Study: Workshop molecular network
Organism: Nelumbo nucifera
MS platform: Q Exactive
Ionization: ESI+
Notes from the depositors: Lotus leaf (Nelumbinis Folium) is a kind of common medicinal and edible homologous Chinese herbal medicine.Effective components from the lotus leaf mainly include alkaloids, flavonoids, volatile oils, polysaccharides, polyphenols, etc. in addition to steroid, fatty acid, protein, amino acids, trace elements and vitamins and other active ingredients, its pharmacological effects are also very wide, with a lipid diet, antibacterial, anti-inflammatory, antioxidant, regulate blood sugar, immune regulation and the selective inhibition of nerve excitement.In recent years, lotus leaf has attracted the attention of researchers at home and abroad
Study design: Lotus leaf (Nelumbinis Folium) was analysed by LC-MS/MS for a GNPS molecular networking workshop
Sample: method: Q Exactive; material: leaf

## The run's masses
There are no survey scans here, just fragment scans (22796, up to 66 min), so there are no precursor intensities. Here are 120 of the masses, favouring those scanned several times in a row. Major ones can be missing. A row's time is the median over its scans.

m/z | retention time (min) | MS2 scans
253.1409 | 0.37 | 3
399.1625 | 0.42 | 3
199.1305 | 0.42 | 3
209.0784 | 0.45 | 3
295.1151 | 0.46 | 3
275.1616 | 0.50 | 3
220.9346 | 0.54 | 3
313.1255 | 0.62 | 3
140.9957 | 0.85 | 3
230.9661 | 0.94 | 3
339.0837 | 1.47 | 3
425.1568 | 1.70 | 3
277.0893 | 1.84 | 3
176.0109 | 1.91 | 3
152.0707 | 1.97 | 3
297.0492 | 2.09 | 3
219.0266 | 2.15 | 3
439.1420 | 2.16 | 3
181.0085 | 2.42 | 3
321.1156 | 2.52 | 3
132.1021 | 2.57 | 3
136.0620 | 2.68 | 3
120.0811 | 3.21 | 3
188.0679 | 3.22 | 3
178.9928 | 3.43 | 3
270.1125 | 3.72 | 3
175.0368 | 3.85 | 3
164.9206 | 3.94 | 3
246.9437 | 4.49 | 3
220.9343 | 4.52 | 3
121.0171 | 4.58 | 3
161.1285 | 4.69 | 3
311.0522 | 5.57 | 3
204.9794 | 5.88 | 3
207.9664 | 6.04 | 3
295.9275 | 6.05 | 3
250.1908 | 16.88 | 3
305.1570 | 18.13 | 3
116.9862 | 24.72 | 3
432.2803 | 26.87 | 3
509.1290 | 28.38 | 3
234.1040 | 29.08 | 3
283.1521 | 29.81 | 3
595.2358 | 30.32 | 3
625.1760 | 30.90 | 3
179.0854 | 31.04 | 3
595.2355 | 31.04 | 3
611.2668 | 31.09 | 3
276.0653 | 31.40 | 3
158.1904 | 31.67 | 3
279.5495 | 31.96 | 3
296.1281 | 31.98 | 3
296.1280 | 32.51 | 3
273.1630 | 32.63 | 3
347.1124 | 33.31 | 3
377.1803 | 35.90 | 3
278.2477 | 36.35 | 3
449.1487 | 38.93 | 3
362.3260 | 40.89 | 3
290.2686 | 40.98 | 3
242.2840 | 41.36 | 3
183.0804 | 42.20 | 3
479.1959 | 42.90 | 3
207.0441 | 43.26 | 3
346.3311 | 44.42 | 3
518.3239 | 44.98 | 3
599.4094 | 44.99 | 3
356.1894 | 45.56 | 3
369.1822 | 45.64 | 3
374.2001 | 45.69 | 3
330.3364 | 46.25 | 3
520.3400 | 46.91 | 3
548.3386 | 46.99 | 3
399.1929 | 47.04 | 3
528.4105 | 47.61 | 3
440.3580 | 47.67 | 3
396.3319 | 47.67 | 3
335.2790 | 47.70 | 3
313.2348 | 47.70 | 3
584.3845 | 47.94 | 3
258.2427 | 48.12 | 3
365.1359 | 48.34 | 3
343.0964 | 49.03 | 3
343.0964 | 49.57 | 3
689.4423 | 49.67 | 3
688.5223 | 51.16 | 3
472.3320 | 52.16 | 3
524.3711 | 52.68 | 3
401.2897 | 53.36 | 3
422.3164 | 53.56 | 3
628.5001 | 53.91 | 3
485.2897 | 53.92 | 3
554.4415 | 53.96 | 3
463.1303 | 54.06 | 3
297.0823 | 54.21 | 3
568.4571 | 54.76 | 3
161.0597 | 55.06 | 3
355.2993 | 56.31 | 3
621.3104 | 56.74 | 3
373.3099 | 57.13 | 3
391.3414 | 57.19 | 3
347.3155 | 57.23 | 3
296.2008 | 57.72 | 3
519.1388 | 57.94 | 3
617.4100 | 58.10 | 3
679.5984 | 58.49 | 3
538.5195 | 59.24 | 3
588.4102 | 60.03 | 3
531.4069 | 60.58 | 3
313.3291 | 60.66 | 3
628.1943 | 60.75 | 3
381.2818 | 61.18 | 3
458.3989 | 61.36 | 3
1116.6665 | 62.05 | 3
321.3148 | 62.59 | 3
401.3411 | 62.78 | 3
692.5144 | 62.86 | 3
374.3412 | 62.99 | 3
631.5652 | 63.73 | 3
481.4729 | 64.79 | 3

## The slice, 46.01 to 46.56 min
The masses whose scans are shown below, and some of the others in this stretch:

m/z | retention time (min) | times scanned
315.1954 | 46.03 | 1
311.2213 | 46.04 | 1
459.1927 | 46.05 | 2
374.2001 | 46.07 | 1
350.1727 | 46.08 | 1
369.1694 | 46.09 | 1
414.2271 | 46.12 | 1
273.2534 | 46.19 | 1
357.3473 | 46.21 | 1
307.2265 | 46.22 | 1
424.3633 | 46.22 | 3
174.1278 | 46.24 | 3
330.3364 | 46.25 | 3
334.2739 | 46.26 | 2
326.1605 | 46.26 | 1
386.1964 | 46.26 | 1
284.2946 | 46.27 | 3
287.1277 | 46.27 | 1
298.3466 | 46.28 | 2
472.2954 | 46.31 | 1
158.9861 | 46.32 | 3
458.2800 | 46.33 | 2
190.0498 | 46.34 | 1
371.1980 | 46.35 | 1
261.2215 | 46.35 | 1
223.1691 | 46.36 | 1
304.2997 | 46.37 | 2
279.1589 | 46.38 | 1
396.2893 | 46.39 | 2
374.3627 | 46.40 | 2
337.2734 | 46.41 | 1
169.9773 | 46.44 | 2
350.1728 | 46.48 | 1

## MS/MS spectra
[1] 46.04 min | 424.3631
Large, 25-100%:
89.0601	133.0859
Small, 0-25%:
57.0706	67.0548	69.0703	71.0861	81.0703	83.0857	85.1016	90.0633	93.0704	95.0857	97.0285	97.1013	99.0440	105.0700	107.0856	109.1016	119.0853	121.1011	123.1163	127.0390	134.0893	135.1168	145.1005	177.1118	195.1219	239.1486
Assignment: [M+NH4]+ of C22H46O6; probably Laureth-5, CCCCCCCCCCCCOCCOCCOCCOCCOCCO or a near isomer. Likely class: Organooxygen compounds.
Ranked candidates for C22H46O6 [M+NH4]+: Laureth-5, CCCCCCCCCCCCOCCOCCOCCOCCOCCO, p=33% | CCCCCC(C)CCCCCOCCOCCOCCOCCOCCO, p=7% | CCCCCCCCC(C)CCOCCOCCOCCOCCOCCO, p=6% | CCCCCCC(C)CCCCOCCOCCOCCOCCOCCO, p=3% | other, p=51%
Peak assignments: 239.1486 C10H23O6+ | 121.1011 C9H13+ | 119.0853 C9H11+ | 109.1016 C8H13+ | 107.0856 C8H11+ | 105.0700 C8H9+ | 97.0285 C5H5O2+ | 95.0857 C7H11+ | 85.1016 C6H13+ | 81.0703 C6H9+ | 71.0861 C5H11+ | 69.0703 C5H9+ | 67.0548 C5H7+ | 57.0706 C4H9+

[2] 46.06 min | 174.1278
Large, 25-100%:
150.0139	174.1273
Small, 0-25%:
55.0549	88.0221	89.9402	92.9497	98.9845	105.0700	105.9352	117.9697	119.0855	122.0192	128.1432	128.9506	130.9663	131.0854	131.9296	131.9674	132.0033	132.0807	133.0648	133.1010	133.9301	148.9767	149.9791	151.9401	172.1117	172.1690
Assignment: Ion formula probably C12H16N+.

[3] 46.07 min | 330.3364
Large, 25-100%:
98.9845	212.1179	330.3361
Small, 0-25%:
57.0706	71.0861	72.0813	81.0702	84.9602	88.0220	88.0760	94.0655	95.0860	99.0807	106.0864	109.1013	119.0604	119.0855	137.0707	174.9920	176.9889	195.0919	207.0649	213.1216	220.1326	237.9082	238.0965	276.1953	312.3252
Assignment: Ion formula probably C20H44NO2+. This ion alone may not settle the call. Some main peaks are unassigned, so the spectrum may be mixed.

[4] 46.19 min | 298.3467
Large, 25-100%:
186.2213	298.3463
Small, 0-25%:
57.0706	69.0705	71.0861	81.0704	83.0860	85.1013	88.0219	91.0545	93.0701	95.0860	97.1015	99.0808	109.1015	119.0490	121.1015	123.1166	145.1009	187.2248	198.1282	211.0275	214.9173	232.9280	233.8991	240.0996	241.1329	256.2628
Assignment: The ion is C20H44N+. Likely class: Organonitrogen compounds.
Peak assignments: 298.3463 precursor | 186.2213 C12H28N+ | 97.1015 C7H13+ | 83.0860 C6H11+ | 71.0861 C5H11+ | 69.0705 C5H9+ | 57.0706 C4H9+

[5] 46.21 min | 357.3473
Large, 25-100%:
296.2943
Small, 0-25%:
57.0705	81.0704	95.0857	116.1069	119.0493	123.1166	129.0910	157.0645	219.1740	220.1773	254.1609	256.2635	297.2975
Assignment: Ion formula probably C21H45N2O2+.
Ranked candidates for C21H44N2O2 [M+H]+: 3-(hexadecanoylamino)-N,N-dimethylpropan-1-amine oxide, CCCCCCCCCCCCCCCC(=O)NCCC[N+](C)(C)[O-], p=18% | other, p=82%
Peak assignments: 296.2943 C19H38NO+ (loss of C2H7NO) | 256.2635 C16H34NO+

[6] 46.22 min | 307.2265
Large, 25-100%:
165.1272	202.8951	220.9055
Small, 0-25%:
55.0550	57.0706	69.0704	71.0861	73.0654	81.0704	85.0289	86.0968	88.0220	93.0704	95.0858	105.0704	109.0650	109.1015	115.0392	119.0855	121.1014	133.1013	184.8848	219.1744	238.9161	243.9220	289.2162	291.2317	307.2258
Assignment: Losses from the precursor: H2O to 289.2162. Fragments with one fitting formula: 165.1272 C11H17O+, 133.1013 C10H13+, 121.1014 C9H13+, 119.0855 C9H11+, 115.0392 C5H7O3+, 109.1015 C8H13+, 109.0650 C7H9O+, 105.0704 C8H9+, 95.0858 C7H11+, 93.0704 C7H9+, 86.0968 C5H12N+, 85.0289 C4H5O2+, 81.0704 C6H9+, 71.0861 C5H11+, 69.0704 C5H9+. No formula scored well. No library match.

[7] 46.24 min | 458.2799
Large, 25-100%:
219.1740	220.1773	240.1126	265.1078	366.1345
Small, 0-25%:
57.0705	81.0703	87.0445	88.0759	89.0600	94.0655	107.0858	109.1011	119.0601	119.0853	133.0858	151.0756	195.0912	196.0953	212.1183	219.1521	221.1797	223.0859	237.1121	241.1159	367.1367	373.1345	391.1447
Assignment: Fragments with one fitting formula: 119.0601 C7H7N2+, 94.0655 C6H8N+. No formula scored well. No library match.

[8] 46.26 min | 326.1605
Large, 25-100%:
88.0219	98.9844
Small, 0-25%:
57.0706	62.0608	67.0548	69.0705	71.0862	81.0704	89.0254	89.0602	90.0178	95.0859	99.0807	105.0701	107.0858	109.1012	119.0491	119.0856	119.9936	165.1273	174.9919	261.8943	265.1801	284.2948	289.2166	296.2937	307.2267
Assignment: Ion C17H28NOS2+, likely [M+H]+ of C17H27NOS2; structure open.
Ranked candidates for C17H27NOS2 [M+H]+: CN(C)C(=S)Sc1cc(C(C)(C)C)c(O)c(C(C)(C)C)c1, p=44% | CC1=C(C=CC(=O)CCSC(=S)N(C)C)C(C)(C)CCC1, p=9% | other, p=47%
Peak assignments: 165.1273 C11H17O+ | 119.9936 C3H6NS2+ | 119.0491 C8H7O+ | 95.0859 C7H11+ | 88.0219 C3H6NS+ | 57.0706 C4H9+

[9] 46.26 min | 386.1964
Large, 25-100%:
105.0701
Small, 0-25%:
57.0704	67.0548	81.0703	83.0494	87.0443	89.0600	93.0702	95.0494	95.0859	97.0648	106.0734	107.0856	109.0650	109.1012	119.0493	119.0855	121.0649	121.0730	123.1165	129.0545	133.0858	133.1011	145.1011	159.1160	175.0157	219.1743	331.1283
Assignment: Ion C22H28NO5+, likely [M+NH4]+ of C22H24O5; structure open.
Ranked candidates for C22H24O5 [M+NH4]+: Cc1ccc(C2OCC3OC4COC(c5ccc(C)cc5)OC4C3O2)cc1 (in silico), p=12% | other, p=88%
Peak assignments: 219.1743 C15H23O+ | 129.0545 C6H9O3+ | 121.0649 C8H9O+ | 119.0493 C8H7O+ | 109.1012 C8H13+ | 105.0701 C8H9+ | 95.0859 C7H11+ | 93.0702 C7H9+ | 83.0494 C5H7O+ | 81.0703 C6H9+ | 57.0704 C4H9+

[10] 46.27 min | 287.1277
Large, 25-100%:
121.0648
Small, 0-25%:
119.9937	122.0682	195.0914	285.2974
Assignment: Ion C17H19O4+, likely [M+H]+ of C17H18O4; structure open.
Peak assignments: 121.0648 C8H9O+

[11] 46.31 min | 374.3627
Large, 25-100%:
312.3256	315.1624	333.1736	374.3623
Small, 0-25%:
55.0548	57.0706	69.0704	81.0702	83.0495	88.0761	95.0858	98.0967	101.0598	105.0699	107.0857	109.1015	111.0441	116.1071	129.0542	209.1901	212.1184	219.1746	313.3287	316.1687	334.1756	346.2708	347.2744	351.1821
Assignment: Ion formula probably C22H48NO3+.

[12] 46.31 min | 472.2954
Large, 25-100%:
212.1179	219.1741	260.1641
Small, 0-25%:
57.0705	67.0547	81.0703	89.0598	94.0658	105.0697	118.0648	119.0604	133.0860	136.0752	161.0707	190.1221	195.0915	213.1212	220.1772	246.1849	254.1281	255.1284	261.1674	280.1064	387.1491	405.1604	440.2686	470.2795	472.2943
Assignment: Ion C30H38N3O2+, likely [M+H]+ of C30H37N3O2; structure open. Likely class: Benzene and substituted derivatives.
Ranked candidates for C30H37N3O2 [M+H]+: CC(C)(C)c1cc(CCC(=O)NC(=Nc2ccccc2)Nc2ccccc2)cc(C(C)(C)C)c1O (in silico), p=19% | other, p=81%
Peak assignments: 472.2943 precursor | 260.1641 C16H22NO2+ | 254.1281 C15H16N3O+ | 246.1849 C16H24NO+ | 219.1741 C15H23O+ | 212.1179 C13H14N3+ | 195.0915 C13H11N2+ | 190.1221 C12H16NO+ | 161.0707 C9H9N2O+ | 136.0752 C8H10NO+ | 119.0604 C7H7N2+ | 118.0648 C8H8N+ | 105.0697 C8H9+ | 94.0658 C6H8N+ | 81.0703 C6H9+ | 57.0705 C4H9+

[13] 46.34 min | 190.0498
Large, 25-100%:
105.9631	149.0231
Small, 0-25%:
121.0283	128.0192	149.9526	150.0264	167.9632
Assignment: Ion formula probably C10H8NO3+.
Peak assignments: 149.0231 C8H5O3+ (loss of C2H3N)

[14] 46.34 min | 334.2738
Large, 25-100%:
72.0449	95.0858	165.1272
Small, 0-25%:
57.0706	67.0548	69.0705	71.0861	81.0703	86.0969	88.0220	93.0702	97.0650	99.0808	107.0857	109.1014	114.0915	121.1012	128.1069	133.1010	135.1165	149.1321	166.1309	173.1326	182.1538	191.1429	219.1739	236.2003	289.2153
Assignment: Ion formula probably C21H36NO2+.
Peak assignments: 236.2003 C15H26NO+ (loss of C6H10O) | 219.1739 C15H23O+ | 191.1429 C13H19O+ | 182.1538 C11H20NO+ | 173.1326 C13H17+ | 165.1272 C11H17O+ | 149.1321 C11H17+ | 135.1165 C10H15+ | 133.1010 C10H13+ | 128.1069 C7H14NO+ | 121.1012 C9H13+ | 114.0915 C6H12NO+ | 109.1014 C8H13+ | 107.0857 C8H11+ | 99.0808 C6H11O+ | 97.0650 C6H9O+ | 95.0858 C7H11+ | 93.0702 C7H9+ | 86.0969 C5H12N+ | 81.0703 C6H9+ | 72.0449 C3H6NO+ | 71.0861 C5H11+ | 69.0705 C5H9+ | 67.0548 C5H7+ | 57.0706 C4H9+

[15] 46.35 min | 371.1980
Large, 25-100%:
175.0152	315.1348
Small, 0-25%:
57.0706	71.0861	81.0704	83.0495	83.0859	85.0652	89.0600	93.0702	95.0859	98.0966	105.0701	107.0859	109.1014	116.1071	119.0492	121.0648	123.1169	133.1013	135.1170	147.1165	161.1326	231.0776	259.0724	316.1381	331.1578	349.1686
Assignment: Ion formula probably C21H27N2O4+.
Peak assignments: 315.1348 C17H19N2O4+ (loss of C4H8) | 259.0724 C13H11N2O4+ | 231.0776 C12H11N2O3+ | 161.1326 C12H17+ | 147.1165 C11H15+ | 135.1170 C10H15+ | 133.1013 C10H13+ | 123.1169 C9H15+ | 121.0648 C8H9O+ | 119.0492 C8H7O+ | 116.1071 C6H14NO+ | 109.1014 C8H13+ | 107.0859 C8H11+ | 105.0701 C8H9+ | 98.0966 C6H12N+ | 95.0859 C7H11+ | 93.0702 C7H9+ | 85.0652 C5H9O+ | 83.0859 C6H11+ | 83.0495 C5H7O+ | 81.0704 C6H9+ | 71.0861 C5H11+ | 57.0706 C4H9+

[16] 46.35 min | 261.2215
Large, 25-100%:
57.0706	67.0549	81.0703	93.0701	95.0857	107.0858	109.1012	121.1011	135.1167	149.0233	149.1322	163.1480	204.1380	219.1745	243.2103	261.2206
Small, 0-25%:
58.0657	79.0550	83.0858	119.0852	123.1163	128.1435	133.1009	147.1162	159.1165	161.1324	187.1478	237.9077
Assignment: The ion is C18H29O+.
Peak assignments: 261.2206 precursor | 243.2103 C18H27+ (loss of H2O) | 219.1745 C15H23O+ (loss of C3H6) | 187.1478 C14H19+ (loss of C4H10O) | 163.1480 C12H19+ (loss of C6H10O) | 161.1324 C12H17+ | 159.1165 C12H15+ | 149.1322 C11H17+ | 147.1162 C11H15+ | 135.1167 C10H15+ | 133.1009 C10H13+ | 123.1163 C9H15+ | 121.1011 C9H13+ | 119.0852 C9H11+ | 109.1012 C8H13+ | 107.0858 C8H11+ | 95.0857 C7H11+ | 93.0701 C7H9+ | 83.0858 C6H11+ | 81.0703 C6H9+ | 79.0550 C6H7+ | 67.0549 C5H7+ | 57.0706 C4H9+

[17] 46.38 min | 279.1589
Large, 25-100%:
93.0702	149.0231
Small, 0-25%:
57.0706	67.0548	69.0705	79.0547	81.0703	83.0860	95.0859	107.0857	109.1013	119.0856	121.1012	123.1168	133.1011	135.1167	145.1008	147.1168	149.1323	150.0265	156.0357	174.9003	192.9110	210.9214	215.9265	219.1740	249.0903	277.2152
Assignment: Ion C16H23O4+, likely [M+H]+ of C16H22O4; structure open.
Ranked candidates for C16H22O4 [M+H]+: Dibutyl phthalate, CCCCOC(=O)c1ccccc1C(=O)OCCCC, p=16% | Diisobutyl phthalate, CC(C)COC(=O)c1ccccc1C(=O)OCC(C)C, p=5% | other, p=79%
Peak assignments: 149.1323 C11H17+ | 149.0231 C8H5O3+ | 147.1168 C11H15+ | 145.1008 C11H13+ | 135.1167 C10H15+ | 133.1011 C10H13+ | 123.1168 C9H15+ | 121.1012 C9H13+ | 119.0856 C9H11+ | 109.1013 C8H13+ | 107.0857 C8H11+ | 95.0859 C7H11+ | 93.0702 C7H9+ | 83.0860 C6H11+ | 81.0703 C6H9+ | 79.0547 C6H7+ | 69.0705 C5H9+ | 67.0548 C5H7+ | 57.0706 C4H9+

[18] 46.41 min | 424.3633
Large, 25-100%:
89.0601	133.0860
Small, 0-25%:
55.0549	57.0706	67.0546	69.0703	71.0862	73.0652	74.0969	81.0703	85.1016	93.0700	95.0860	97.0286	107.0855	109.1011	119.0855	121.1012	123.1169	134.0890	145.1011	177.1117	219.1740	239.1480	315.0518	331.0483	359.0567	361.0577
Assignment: Tentatively Laureth-5, CCCCCCCCCCCCOCCOCCOCCOCCOCCO or a related isomer (C22H46O6, [M+NH4]+). Likely class: Organooxygen compounds.
Peak assignments: 219.1740 C15H23O+ | 145.1011 C11H13+ | 123.1169 C9H15+ | 121.1012 C9H13+ | 119.0855 C9H11+ | 109.1011 C8H13+ | 107.0855 C8H11+ | 97.0286 C5H5O2+ | 95.0860 C7H11+ | 93.0700 C7H9+ | 85.1016 C6H13+ | 81.0703 C6H9+ | 73.0652 C4H9O+ | 71.0862 C5H11+ | 69.0703 C5H9+ | 67.0546 C5H7+ | 57.0706 C4H9+ | 55.0549 C4H7+

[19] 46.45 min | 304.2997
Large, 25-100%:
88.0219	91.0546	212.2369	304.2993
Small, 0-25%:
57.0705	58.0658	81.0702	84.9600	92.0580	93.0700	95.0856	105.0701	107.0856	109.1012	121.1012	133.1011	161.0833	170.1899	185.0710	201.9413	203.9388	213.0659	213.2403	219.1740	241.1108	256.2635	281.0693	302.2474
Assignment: The ion is C21H38N+. A better scan would help confirm this.
Peak assignments: 304.2993 precursor | 212.2369 C14H30N+ (loss of C7H8) | 121.1012 C9H13+ | 95.0856 C7H11+ | 91.0546 C7H7+ | 81.0702 C6H9+ | 58.0658 C3H8N+ | 57.0705 C4H9+

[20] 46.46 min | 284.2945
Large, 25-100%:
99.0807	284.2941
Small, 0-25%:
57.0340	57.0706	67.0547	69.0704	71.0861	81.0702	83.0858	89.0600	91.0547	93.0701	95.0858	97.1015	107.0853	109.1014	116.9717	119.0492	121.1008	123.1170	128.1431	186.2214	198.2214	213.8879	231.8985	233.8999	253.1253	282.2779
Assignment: Ion C18H38NO+, likely [M+H]+ of C18H37NO; structure open.
Peak assignments: 284.2941 precursor | 198.2214 C13H28N+ (loss of C5H10O) | 186.2214 C12H28N+ (loss of C6H10O) | 128.1431 C8H18N+ | 123.1170 C9H15+ | 121.1008 C9H13+ | 109.1014 C8H13+ | 107.0853 C8H11+ | 99.0807 C6H11O+ | 97.1015 C7H13+ | 95.0858 C7H11+ | 93.0701 C7H9+ | 83.0858 C6H11+ | 81.0702 C6H9+ | 71.0861 C5H11+ | 69.0704 C5H9+ | 67.0547 C5H7+ | 57.0706 C4H9+ | 57.0340 C3H5O+

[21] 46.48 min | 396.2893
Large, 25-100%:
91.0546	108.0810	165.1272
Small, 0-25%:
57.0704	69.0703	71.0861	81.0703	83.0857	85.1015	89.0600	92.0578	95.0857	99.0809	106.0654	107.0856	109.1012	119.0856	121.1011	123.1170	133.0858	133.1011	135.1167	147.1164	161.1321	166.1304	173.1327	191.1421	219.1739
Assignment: Ion C26H38NO2+, likely [M+H]+ of C26H37NO2; structure open.
Peak assignments: 219.1739 C15H23O+ | 173.1327 C13H17+ | 165.1272 C11H17O+ | 161.1321 C12H17+ | 147.1164 C11H15+ | 135.1167 C10H15+ | 133.1011 C10H13+ | 123.1170 C9H15+ | 121.1011 C9H13+ | 119.0856 C9H11+ | 109.1012 C8H13+ | 108.0810 C7H10N+ | 107.0856 C8H11+ | 106.0654 C7H8N+ | 99.0809 C6H11O+ | 95.0857 C7H11+ | 91.0546 C7H7+ | 85.1015 C6H13+ | 83.0857 C6H11+ | 81.0703 C6H9+ | 71.0861 C5H11+ | 69.0703 C5H9+ | 57.0704 C4H9+

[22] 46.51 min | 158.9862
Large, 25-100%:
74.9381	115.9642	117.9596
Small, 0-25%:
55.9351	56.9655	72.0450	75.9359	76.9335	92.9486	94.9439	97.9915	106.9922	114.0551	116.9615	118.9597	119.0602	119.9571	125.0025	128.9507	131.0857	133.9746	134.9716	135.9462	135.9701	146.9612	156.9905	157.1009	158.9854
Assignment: Reads as inorganic or metal-containing ion.

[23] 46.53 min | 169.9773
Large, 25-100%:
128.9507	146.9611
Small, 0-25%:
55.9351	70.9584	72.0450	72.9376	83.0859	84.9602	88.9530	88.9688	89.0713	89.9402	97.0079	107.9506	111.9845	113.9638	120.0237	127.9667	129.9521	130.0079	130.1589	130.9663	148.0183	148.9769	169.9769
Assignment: Reads as inorganic or metal-containing ion.

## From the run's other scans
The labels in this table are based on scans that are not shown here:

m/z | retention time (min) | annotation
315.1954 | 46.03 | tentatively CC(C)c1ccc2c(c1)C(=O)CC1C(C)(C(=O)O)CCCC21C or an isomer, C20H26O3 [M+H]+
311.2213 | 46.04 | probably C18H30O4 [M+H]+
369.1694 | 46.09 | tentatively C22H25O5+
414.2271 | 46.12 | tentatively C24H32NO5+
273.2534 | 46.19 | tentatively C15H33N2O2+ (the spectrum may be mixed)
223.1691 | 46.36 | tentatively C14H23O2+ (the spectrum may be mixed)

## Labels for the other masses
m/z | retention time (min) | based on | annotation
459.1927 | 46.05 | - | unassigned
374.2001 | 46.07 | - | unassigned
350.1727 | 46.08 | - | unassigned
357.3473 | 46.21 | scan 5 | tentatively C21H45N2O2+
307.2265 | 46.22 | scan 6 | unassigned
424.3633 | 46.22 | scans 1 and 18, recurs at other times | likely Laureth-5 or an isomer, C22H46O6 [M+NH4]+, usually a lab contaminant (perhaps background, or a peak's tail)
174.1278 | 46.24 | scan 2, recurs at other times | tentatively C12H16N+ (perhaps background, or a peak's tail)
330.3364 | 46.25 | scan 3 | tentatively C20H44NO2+ (the spectrum may be mixed)
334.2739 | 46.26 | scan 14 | tentatively C21H36NO2+
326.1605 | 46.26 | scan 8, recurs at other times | probably C17H27NOS2 [M+H]+ (perhaps background, or a peak's tail)
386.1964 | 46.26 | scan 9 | probably C22H24O5 [M+NH4]+
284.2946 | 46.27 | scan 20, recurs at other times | probably C18H37NO [M+H]+ (perhaps background, or a peak's tail)
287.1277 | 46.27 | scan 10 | probably C17H18O4 [M+H]+
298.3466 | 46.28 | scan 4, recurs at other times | C20H44N+ (perhaps background, or a peak's tail)
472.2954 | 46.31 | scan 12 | probably C30H37N3O2 [M+H]+
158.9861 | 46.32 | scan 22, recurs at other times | probably an inorganic or metal-containing ion (perhaps background, or a peak's tail)
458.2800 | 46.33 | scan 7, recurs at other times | unassigned (perhaps background, or a peak's tail)
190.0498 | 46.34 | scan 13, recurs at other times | tentatively C10H8NO3+ (perhaps background, or a peak's tail)
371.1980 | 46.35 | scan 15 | tentatively C21H27N2O4+
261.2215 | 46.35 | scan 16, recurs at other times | C18H29O+ (perhaps background, or a peak's tail)
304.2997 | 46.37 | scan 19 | probably C21H38N+
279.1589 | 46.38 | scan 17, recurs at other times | probably C16H22O4 [M+H]+ (perhaps background, or a peak's tail)
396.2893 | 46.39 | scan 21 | probably C26H37NO2 [M+H]+
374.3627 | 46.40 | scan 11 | tentatively C22H48NO3+
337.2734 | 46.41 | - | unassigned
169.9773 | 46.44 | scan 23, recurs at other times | probably an inorganic or metal-containing ion (perhaps background, or a peak's tail)
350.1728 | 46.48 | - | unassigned